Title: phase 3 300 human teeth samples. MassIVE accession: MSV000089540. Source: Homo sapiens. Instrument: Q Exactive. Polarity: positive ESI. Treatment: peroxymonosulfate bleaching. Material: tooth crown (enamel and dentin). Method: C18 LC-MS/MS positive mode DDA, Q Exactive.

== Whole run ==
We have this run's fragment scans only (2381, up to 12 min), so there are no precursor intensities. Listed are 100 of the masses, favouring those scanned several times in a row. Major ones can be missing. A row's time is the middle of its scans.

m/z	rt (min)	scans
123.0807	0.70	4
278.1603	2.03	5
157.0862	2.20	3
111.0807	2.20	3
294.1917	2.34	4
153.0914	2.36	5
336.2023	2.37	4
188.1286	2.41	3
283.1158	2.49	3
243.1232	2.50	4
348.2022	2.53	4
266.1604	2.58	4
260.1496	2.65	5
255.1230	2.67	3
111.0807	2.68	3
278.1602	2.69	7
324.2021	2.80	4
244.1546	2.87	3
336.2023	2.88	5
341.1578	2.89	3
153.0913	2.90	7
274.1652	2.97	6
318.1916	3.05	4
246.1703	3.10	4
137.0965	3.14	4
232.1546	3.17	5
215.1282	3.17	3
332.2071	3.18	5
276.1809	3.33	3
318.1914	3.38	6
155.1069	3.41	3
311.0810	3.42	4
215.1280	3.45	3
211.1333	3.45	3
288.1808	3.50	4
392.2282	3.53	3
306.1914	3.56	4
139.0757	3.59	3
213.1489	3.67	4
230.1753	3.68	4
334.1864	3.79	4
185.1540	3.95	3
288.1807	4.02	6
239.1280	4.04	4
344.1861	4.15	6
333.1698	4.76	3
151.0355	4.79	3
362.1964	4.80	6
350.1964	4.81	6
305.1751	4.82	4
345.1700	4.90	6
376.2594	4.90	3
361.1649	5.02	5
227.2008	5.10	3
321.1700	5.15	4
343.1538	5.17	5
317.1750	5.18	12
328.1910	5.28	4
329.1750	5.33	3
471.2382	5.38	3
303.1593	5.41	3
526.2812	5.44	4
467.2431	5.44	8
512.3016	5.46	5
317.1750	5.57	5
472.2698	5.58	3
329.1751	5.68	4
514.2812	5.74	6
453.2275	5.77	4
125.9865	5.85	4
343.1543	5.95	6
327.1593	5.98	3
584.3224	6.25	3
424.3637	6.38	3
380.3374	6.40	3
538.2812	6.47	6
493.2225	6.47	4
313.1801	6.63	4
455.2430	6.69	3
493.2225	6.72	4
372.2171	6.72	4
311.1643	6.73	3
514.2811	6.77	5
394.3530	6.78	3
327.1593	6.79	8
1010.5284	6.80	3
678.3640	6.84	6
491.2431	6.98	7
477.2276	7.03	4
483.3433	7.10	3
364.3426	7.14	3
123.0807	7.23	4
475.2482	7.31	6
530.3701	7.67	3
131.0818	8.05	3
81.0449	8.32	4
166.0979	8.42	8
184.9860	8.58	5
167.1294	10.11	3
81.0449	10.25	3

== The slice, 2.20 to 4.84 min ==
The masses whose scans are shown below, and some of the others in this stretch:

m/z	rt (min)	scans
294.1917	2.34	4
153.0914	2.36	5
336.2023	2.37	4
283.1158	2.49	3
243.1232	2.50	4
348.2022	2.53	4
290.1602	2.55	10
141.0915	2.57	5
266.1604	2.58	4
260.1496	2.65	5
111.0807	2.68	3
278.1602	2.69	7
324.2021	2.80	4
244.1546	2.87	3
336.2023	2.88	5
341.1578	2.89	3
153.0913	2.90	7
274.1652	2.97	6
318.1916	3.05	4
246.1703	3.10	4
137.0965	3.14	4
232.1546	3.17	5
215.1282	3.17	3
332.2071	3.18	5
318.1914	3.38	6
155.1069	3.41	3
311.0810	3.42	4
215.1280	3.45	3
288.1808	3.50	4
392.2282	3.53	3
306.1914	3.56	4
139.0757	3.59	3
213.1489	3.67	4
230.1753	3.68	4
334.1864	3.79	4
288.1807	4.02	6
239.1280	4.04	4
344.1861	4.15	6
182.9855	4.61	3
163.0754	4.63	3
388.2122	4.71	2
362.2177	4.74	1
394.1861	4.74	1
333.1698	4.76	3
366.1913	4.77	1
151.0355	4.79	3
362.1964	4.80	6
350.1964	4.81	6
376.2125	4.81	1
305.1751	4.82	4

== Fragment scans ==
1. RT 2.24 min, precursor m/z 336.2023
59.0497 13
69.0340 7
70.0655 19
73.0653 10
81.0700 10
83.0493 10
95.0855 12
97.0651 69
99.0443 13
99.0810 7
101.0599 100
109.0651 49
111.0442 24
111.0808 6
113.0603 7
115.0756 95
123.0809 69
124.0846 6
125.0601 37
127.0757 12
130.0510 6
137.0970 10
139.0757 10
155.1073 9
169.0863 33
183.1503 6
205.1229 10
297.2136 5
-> Likely formula C15H26O7 ([M+NH4]+, ion C15H30NO7+).
Peak assignments: m/z 59.0497 C3H7O+; m/z 69.0340 C4H5O+; m/z 73.0653 C4H9O+; m/z 81.0700 C6H9+; m/z 83.0493 C5H7O+; m/z 95.0855 C7H11+; m/z 97.0651 C6H9O+; m/z 99.0443 C5H7O2+; m/z 99.0810 C6H11O+; m/z 101.0599 C5H9O2+; m/z 109.0651 C7H9O+; m/z 111.0442 C6H7O2+; m/z 111.0808 C7H11O+; m/z 113.0603 C6H9O2+; m/z 115.0756 C6H11O2+; m/z 125.0601 C7H9O2+; m/z 127.0757 C7H11O2+; m/z 137.0970 C9H13O+; m/z 139.0757 C8H11O2+; m/z 155.1073 C9H15O2+ (C6H15NO5 lost); m/z 169.0863 C9H13O3+; m/z 205.1229 C13H17O2+

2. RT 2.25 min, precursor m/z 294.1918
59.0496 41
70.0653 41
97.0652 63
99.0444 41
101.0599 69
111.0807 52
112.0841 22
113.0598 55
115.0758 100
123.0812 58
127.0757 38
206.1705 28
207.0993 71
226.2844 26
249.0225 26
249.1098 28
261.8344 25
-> Ion formula probably C13H28NO6+. This ion alone may not settle the call.
Peak assignments: m/z 59.0496 C3H7O+; m/z 70.0653 C4H8N+; m/z 97.0652 C6H9O+; m/z 99.0444 C5H7O2+; m/z 101.0599 C5H9O2+ (C8H19NO4 lost); m/z 111.0807 C7H11O+; m/z 113.0598 C6H9O2+; m/z 115.0758 C6H11O2+ (C7H17NO4 lost); m/z 127.0757 C7H11O2+

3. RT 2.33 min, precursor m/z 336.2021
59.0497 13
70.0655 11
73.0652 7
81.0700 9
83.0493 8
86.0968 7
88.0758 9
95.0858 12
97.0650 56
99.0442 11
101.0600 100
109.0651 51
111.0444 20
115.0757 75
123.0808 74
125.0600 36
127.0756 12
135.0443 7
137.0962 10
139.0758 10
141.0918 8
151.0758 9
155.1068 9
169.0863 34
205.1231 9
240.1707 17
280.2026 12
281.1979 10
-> Likely formula C15H26O7 ([M+NH4]+, ion C15H30NO7+).
Peak assignments: m/z 59.0497 C3H7O+; m/z 73.0652 C4H9O+; m/z 81.0700 C6H9+; m/z 83.0493 C5H7O+; m/z 95.0858 C7H11+; m/z 97.0650 C6H9O+; m/z 99.0442 C5H7O2+; m/z 101.0600 C5H9O2+; m/z 109.0651 C7H9O+; m/z 111.0444 C6H7O2+; m/z 115.0757 C6H11O2+; m/z 125.0600 C7H9O2+; m/z 127.0756 C7H11O2+; m/z 135.0443 C8H7O2+; m/z 137.0962 C9H13O+; m/z 139.0758 C8H11O2+; m/z 141.0918 C8H13O2+ (C7H17NO5 lost); m/z 151.0758 C9H11O2+; m/z 155.1068 C9H15O2+ (C6H15NO5 lost); m/z 169.0863 C9H13O3+; m/z 205.1231 C13H17O2+

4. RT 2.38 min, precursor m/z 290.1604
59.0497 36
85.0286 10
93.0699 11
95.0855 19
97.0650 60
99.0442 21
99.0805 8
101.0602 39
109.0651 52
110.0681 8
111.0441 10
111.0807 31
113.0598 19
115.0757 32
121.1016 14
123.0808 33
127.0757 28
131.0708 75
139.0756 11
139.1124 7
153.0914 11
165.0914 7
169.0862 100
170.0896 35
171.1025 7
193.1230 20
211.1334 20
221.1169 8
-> Likely formula C13H20O6 ([M+NH4]+, ion C13H24NO6+).
Peak assignments: m/z 59.0497 C3H7O+; m/z 85.0286 C4H5O2+; m/z 93.0699 C7H9+ (C6H15NO6 lost); m/z 95.0855 C7H11+ (C6H13NO6 lost); m/z 97.0650 C6H9O+ (C7H15NO5 lost); m/z 99.0442 C5H7O2+ (C8H17NO4 lost); m/z 99.0805 C6H11O+ (C7H13NO5 lost); m/z 101.0602 C5H9O2+ (C8H15NO4 lost); m/z 109.0651 C7H9O+ (C6H15NO5 lost); m/z 111.0441 C6H7O2+ (C7H17NO4 lost); m/z 111.0807 C7H11O+ (C6H13NO5 lost); m/z 113.0598 C6H9O2+ (C7H15NO4 lost); m/z 115.0757 C6H11O2+ (C7H13NO4 lost); m/z 121.1016 C9H13+ (C4H11NO6 lost); m/z 127.0757 C7H11O2+ (C6H13NO4 lost); m/z 131.0708 C6H11O3+ (C7H13NO3 lost); m/z 139.0756 C8H11O2+ (C5H13NO4 lost); m/z 139.1124 C9H15O+ (C4H9NO5 lost); m/z 153.0914 C9H13O2+ (C4H11NO4 lost); m/z 165.0914 C10H13O2+; m/z 169.0862 C9H13O3+ (C4H11NO3 lost); m/z 171.1025 C9H15O3+ (C4H9NO3 lost); m/z 193.1230 C12H17O2+; m/z 211.1334 C12H19O3+ (CH5NO3 lost)

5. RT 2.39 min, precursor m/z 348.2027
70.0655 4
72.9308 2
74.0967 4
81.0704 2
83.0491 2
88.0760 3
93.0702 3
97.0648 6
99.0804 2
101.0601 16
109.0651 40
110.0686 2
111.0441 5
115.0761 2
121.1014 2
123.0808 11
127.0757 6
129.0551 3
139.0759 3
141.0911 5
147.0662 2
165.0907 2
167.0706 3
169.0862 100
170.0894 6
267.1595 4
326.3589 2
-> Likely formula C16H26O7 ([M+NH4]+, ion C16H30NO7+).
Peak assignments: m/z 97.0648 C6H9O+; m/z 101.0601 C5H9O2+; m/z 109.0651 C7H9O+; m/z 111.0441 C6H7O2+; m/z 127.0757 C7H11O2+; m/z 141.0911 C8H13O2+; m/z 169.0862 C9H13O3+ (C7H17NO4 lost); m/z 267.1595 C15H23O4+

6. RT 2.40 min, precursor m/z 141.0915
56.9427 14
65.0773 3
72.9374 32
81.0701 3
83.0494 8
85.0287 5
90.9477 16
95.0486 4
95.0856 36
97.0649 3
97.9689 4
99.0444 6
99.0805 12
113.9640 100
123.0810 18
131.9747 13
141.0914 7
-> Likely formula C8H12O2 ([M+H]+, ion C8H13O2+). Much of the strong signal is not assigned to this ion.

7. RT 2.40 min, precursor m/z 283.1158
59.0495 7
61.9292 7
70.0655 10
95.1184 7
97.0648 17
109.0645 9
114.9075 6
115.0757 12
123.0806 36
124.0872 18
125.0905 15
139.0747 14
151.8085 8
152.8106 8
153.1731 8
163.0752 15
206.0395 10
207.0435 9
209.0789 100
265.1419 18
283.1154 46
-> Likely formula C12H20O6 ([M+Na]+, ion C12H20NaO6+). This scan alone may not settle the call.
Peak assignments: m/z 59.0495 C3H7O+; m/z 97.0648 C6H9O+ (C6H11NaO5 lost); m/z 109.0645 C7H9O+ (C5H11NaO5 lost); m/z 115.0757 C6H11O2+ (C6H9NaO4 lost); m/z 139.0747 C8H11O2+ (C4H9NaO4 lost); m/z 163.0752 C10H11O2+; m/z 209.0789 C9H14NaO4+ (C3H6O2 lost); m/z 283.1154 C12H20NaO6+ (precursor)

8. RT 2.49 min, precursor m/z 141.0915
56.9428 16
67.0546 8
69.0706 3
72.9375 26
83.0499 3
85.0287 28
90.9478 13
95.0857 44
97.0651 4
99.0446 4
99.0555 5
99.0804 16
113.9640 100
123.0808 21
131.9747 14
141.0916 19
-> Likely formula C8H12O2 ([M+H]+, ion C8H13O2+).

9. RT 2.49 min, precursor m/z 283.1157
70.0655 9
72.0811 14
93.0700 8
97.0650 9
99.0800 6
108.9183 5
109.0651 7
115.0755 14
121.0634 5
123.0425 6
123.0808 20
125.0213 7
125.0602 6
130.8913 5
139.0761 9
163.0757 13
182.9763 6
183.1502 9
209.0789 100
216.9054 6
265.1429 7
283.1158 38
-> Likely formula C12H20O6 ([M+Na]+, ion C12H20NaO6+). This scan alone may not settle the call.
Peak assignments: m/z 93.0700 C7H9+ (C5H11NaO6 lost); m/z 97.0650 C6H9O+ (C6H11NaO5 lost); m/z 99.0800 C6H11O+ (C6H9NaO5 lost); m/z 109.0651 C7H9O+ (C5H11NaO5 lost); m/z 115.0755 C6H11O2+ (C6H9NaO4 lost); m/z 121.0634 C6H10NaO+ (C6H10O5 lost); m/z 123.0425 C5H8NaO2+ (C7H12O4 lost); m/z 125.0213 C4H6NaO3+ (C8H14O3 lost); m/z 125.0602 C7H9O2+ (C5H11NaO4 lost); m/z 139.0761 C8H11O2+ (C4H9NaO4 lost); m/z 163.0757 C10H11O2+; m/z 209.0789 C9H14NaO4+ (C3H6O2 lost); m/z 283.1158 C12H20NaO6+ (precursor)

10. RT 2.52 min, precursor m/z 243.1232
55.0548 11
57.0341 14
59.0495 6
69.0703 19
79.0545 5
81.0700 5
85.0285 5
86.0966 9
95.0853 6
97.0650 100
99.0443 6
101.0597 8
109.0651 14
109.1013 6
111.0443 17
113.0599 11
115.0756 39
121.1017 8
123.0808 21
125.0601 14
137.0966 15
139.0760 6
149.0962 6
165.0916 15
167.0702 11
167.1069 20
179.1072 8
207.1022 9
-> Likely formula C12H18O5 ([M+H]+, ion C12H19O5+).
Peak assignments: m/z 55.0548 C4H7+ (C8H12O5 lost); m/z 57.0341 C3H5O+ (C9H14O4 lost); m/z 59.0495 C3H7O+ (C9H12O4 lost); m/z 69.0703 C5H9+ (C7H10O5 lost); m/z 79.0545 C6H7+ (C6H12O5 lost); m/z 81.0700 C6H9+ (C6H10O5 lost); m/z 85.0285 C4H5O2+ (C8H14O3 lost); m/z 95.0853 C7H11+ (C5H8O5 lost); m/z 97.0650 C6H9O+ (C6H10O4 lost); m/z 99.0443 C5H7O2+ (C7H12O3 lost); m/z 101.0597 C5H9O2+ (C7H10O3 lost); m/z 109.0651 C7H9O+ (C5H10O4 lost); m/z 109.1013 C8H13+ (C4H6O5 lost); m/z 111.0443 C6H7O2+ (C6H12O3 lost); m/z 113.0599 C6H9O2+ (C6H10O3 lost); m/z 115.0756 C6H11O2+ (C6H8O3 lost); m/z 121.1017 C9H13+ (C3H6O5 lost); m/z 125.0601 C7H9O2+ (C5H10O3 lost); m/z 137.0966 C9H13O+ (C3H6O4 lost); m/z 139.0760 C8H11O2+ (C4H8O3 lost); m/z 149.0962 C10H13O+ (C2H6O4 lost); m/z 165.0916 C10H13O2+ (C2H6O3 lost); m/z 167.0702 C9H11O3+ (C3H8O2 lost); m/z 167.1069 C10H15O2+ (C2H4O3 lost); m/z 179.1072 C11H15O2+ (CH2O2 + H2O lost); m/z 207.1022 C12H15O3+ (2 H2O lost)

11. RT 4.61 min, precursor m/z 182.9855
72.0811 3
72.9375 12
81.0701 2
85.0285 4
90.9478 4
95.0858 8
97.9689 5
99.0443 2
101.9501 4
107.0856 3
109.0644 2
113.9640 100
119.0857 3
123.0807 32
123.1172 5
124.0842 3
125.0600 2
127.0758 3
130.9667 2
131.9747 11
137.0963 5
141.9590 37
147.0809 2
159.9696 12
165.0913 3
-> Likely inorganic or metal-containing ion.

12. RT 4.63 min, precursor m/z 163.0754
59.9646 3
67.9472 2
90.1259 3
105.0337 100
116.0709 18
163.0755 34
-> Likely formula C10H10O2 ([M+H]+, ion C10H11O2+).
Peak assignments: m/z 105.0337 C7H5O+ (C3H6O lost); m/z 163.0755 C10H11O2+ (precursor)
Ranked candidates for C10H10O2 [M+H]+: 1-hexa-1,3,5-triynoxybutan-2-ol, C#CC#CC#COCC(O)CC: 0.18; Allyl benzoate, C=CCOC(=O)c1ccccc1: 0.12; Benzoylacetone, CC(=O)CC(=O)c1ccccc1: 0.09; none of these: 0.61

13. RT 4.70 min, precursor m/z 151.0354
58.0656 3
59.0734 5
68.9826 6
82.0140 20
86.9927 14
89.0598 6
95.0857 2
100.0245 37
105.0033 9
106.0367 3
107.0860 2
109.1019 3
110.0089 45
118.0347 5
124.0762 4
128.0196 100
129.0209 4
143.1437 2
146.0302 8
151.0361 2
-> Likely magnesium adduct ion: MgC5H7N2O2+.

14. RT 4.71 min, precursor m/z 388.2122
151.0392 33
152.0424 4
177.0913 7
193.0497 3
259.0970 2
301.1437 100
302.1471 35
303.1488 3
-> Ion formula probably C22H30NO5+.
Peak assignments: m/z 151.0392 C8H7O3+; m/z 177.0913 C11H13O2+; m/z 301.1437 C18H21O4+ (C4H9NO lost)

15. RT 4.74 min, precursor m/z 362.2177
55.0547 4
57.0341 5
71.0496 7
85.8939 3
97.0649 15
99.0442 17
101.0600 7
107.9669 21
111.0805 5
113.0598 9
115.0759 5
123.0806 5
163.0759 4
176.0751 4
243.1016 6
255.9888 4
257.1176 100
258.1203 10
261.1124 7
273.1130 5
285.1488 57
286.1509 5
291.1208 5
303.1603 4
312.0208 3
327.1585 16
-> Ion formula probably C17H32NO7+. This scan alone may not settle the call. Much of the strong signal is not assigned to this ion.

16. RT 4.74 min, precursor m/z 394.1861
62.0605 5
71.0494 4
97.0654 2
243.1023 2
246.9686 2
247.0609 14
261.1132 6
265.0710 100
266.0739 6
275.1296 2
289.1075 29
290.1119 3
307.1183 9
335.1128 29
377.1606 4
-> Ion formula probably C20H28NO7+.
Peak assignments: m/z 71.0494 C4H7O+; m/z 247.0609 C13H11O5+ (C7H17NO2 lost); m/z 261.1132 C15H17O4+ (C5H11NO3 lost); m/z 265.0710 C13H13O6+ (C7H15NO lost); m/z 289.1075 C16H17O5+ (C4H11NO2 lost); m/z 307.1183 C16H19O6+ (C4H9NO lost); m/z 335.1128 C17H19O7+ (C3H9N lost)

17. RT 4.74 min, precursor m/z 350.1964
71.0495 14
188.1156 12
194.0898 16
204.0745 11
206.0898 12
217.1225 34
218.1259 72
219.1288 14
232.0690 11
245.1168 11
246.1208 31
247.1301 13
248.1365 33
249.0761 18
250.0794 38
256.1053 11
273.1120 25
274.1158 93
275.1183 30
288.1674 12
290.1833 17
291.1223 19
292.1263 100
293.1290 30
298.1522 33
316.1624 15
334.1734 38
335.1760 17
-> Ion formula probably C19H28NO5+. Much of the strong signal is not assigned to this ion.

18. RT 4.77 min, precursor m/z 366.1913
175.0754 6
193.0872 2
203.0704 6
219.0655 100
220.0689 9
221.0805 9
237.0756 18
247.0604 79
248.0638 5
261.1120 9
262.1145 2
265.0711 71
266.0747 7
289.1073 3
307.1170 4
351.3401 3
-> Likely formula C19H24O6 ([M+NH4]+, ion C19H28NO6+).
Peak assignments: m/z 175.0754 C11H11O2+ (C8H17NO4 lost); m/z 203.0704 C12H11O3+ (C7H17NO3 lost); m/z 219.0655 C12H11O4+ (C7H17NO2 lost); m/z 221.0805 C12H13O4+ (C7H15NO2 lost); m/z 237.0756 C12H13O5+ (C7H15NO lost); m/z 261.1120 C15H17O4+ (C4H11NO2 lost); m/z 265.0711 C13H13O6+ (C6H15N lost)

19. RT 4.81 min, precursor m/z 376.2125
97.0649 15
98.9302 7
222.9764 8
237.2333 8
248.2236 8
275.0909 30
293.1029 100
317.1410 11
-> Ion formula probably C21H30NO5+. This ion alone may not settle the call. Much of the strong signal is not assigned to this ion.

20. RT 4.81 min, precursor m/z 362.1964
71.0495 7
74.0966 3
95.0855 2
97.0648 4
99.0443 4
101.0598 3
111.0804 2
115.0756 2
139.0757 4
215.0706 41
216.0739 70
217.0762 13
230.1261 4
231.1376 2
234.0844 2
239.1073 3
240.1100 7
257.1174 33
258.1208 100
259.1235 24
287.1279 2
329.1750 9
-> The ion is C20H28NO5+. This scan alone may not settle the call. Much of the strong signal is not assigned to this ion.

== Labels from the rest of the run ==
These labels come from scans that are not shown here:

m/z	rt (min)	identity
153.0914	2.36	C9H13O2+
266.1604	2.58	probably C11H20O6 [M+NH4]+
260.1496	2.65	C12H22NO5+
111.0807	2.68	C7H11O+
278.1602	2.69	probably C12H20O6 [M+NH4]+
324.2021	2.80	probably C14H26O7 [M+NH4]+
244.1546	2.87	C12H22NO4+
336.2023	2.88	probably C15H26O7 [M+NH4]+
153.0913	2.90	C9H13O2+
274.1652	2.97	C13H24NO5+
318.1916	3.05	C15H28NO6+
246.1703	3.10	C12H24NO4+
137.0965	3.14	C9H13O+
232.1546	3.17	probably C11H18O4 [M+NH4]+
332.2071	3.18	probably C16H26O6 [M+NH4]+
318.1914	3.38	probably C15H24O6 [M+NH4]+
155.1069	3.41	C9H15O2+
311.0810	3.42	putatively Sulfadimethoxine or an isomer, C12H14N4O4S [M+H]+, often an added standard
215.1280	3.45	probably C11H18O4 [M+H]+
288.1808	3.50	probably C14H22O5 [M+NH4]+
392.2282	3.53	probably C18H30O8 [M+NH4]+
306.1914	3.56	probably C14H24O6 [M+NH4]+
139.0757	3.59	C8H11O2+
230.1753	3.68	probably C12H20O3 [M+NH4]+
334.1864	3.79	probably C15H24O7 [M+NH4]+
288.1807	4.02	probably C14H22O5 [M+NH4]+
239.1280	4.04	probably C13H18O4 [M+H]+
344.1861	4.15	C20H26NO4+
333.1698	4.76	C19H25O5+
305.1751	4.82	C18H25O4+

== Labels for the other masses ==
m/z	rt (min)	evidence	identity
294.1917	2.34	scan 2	tentatively C13H28NO6+
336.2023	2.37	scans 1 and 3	probably C15H26O7 [M+NH4]+
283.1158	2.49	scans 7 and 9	probably C12H20O6 [M+Na]+
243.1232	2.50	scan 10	probably C12H18O5 [M+H]+
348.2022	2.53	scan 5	probably C16H26O7 [M+NH4]+
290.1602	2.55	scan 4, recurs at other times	probably C13H20O6 [M+NH4]+ (perhaps background, or a peak's tail)
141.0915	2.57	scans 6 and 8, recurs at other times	probably C8H12O2 [M+H]+ (the spectrum may be mixed) (perhaps background, or a peak's tail)
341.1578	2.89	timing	probably [M+Na]+ of the molecule that gives 336.2023 (C15H26O7)
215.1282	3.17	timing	probably [M+H]+ of the molecule that gives 232.1546 (C11H18O4)
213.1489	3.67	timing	probably [M+H]+ of the molecule that gives 230.1753 (C12H20O3)
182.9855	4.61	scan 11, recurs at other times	probably an inorganic or metal-containing ion (perhaps background, or a peak's tail)
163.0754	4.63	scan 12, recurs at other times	probably C10H10O2 [M+H]+ (perhaps background, or a peak's tail)
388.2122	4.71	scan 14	tentatively C22H30NO5+
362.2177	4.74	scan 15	tentatively C17H32NO7+ (the spectrum may be mixed)
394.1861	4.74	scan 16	tentatively C20H28NO7+
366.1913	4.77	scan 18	probably C19H24O6 [M+NH4]+
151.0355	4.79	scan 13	probably a magnesium adduct ion
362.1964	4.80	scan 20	probably C20H28NO5+ (the spectrum may be mixed)
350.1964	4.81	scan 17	tentatively C19H28NO5+ (the spectrum may be mixed)
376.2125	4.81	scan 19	tentatively C21H30NO5+ (the spectrum may be mixed)

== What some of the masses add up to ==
- At 2.88 min, 2 masses probably come from one molecule, C15H26O7: 336.2023 [M+NH4]+ and 341.1578 [M+Na]+.
- At 3.17 min, 2 masses probably come from one molecule, C11H18O4: 232.1546 [M+NH4]+ and 215.1282 [M+H]+.
- At 3.68 min, 2 masses probably come from one molecule, C12H20O3: 230.1753 [M+NH4]+ and 213.1489 [M+H]+.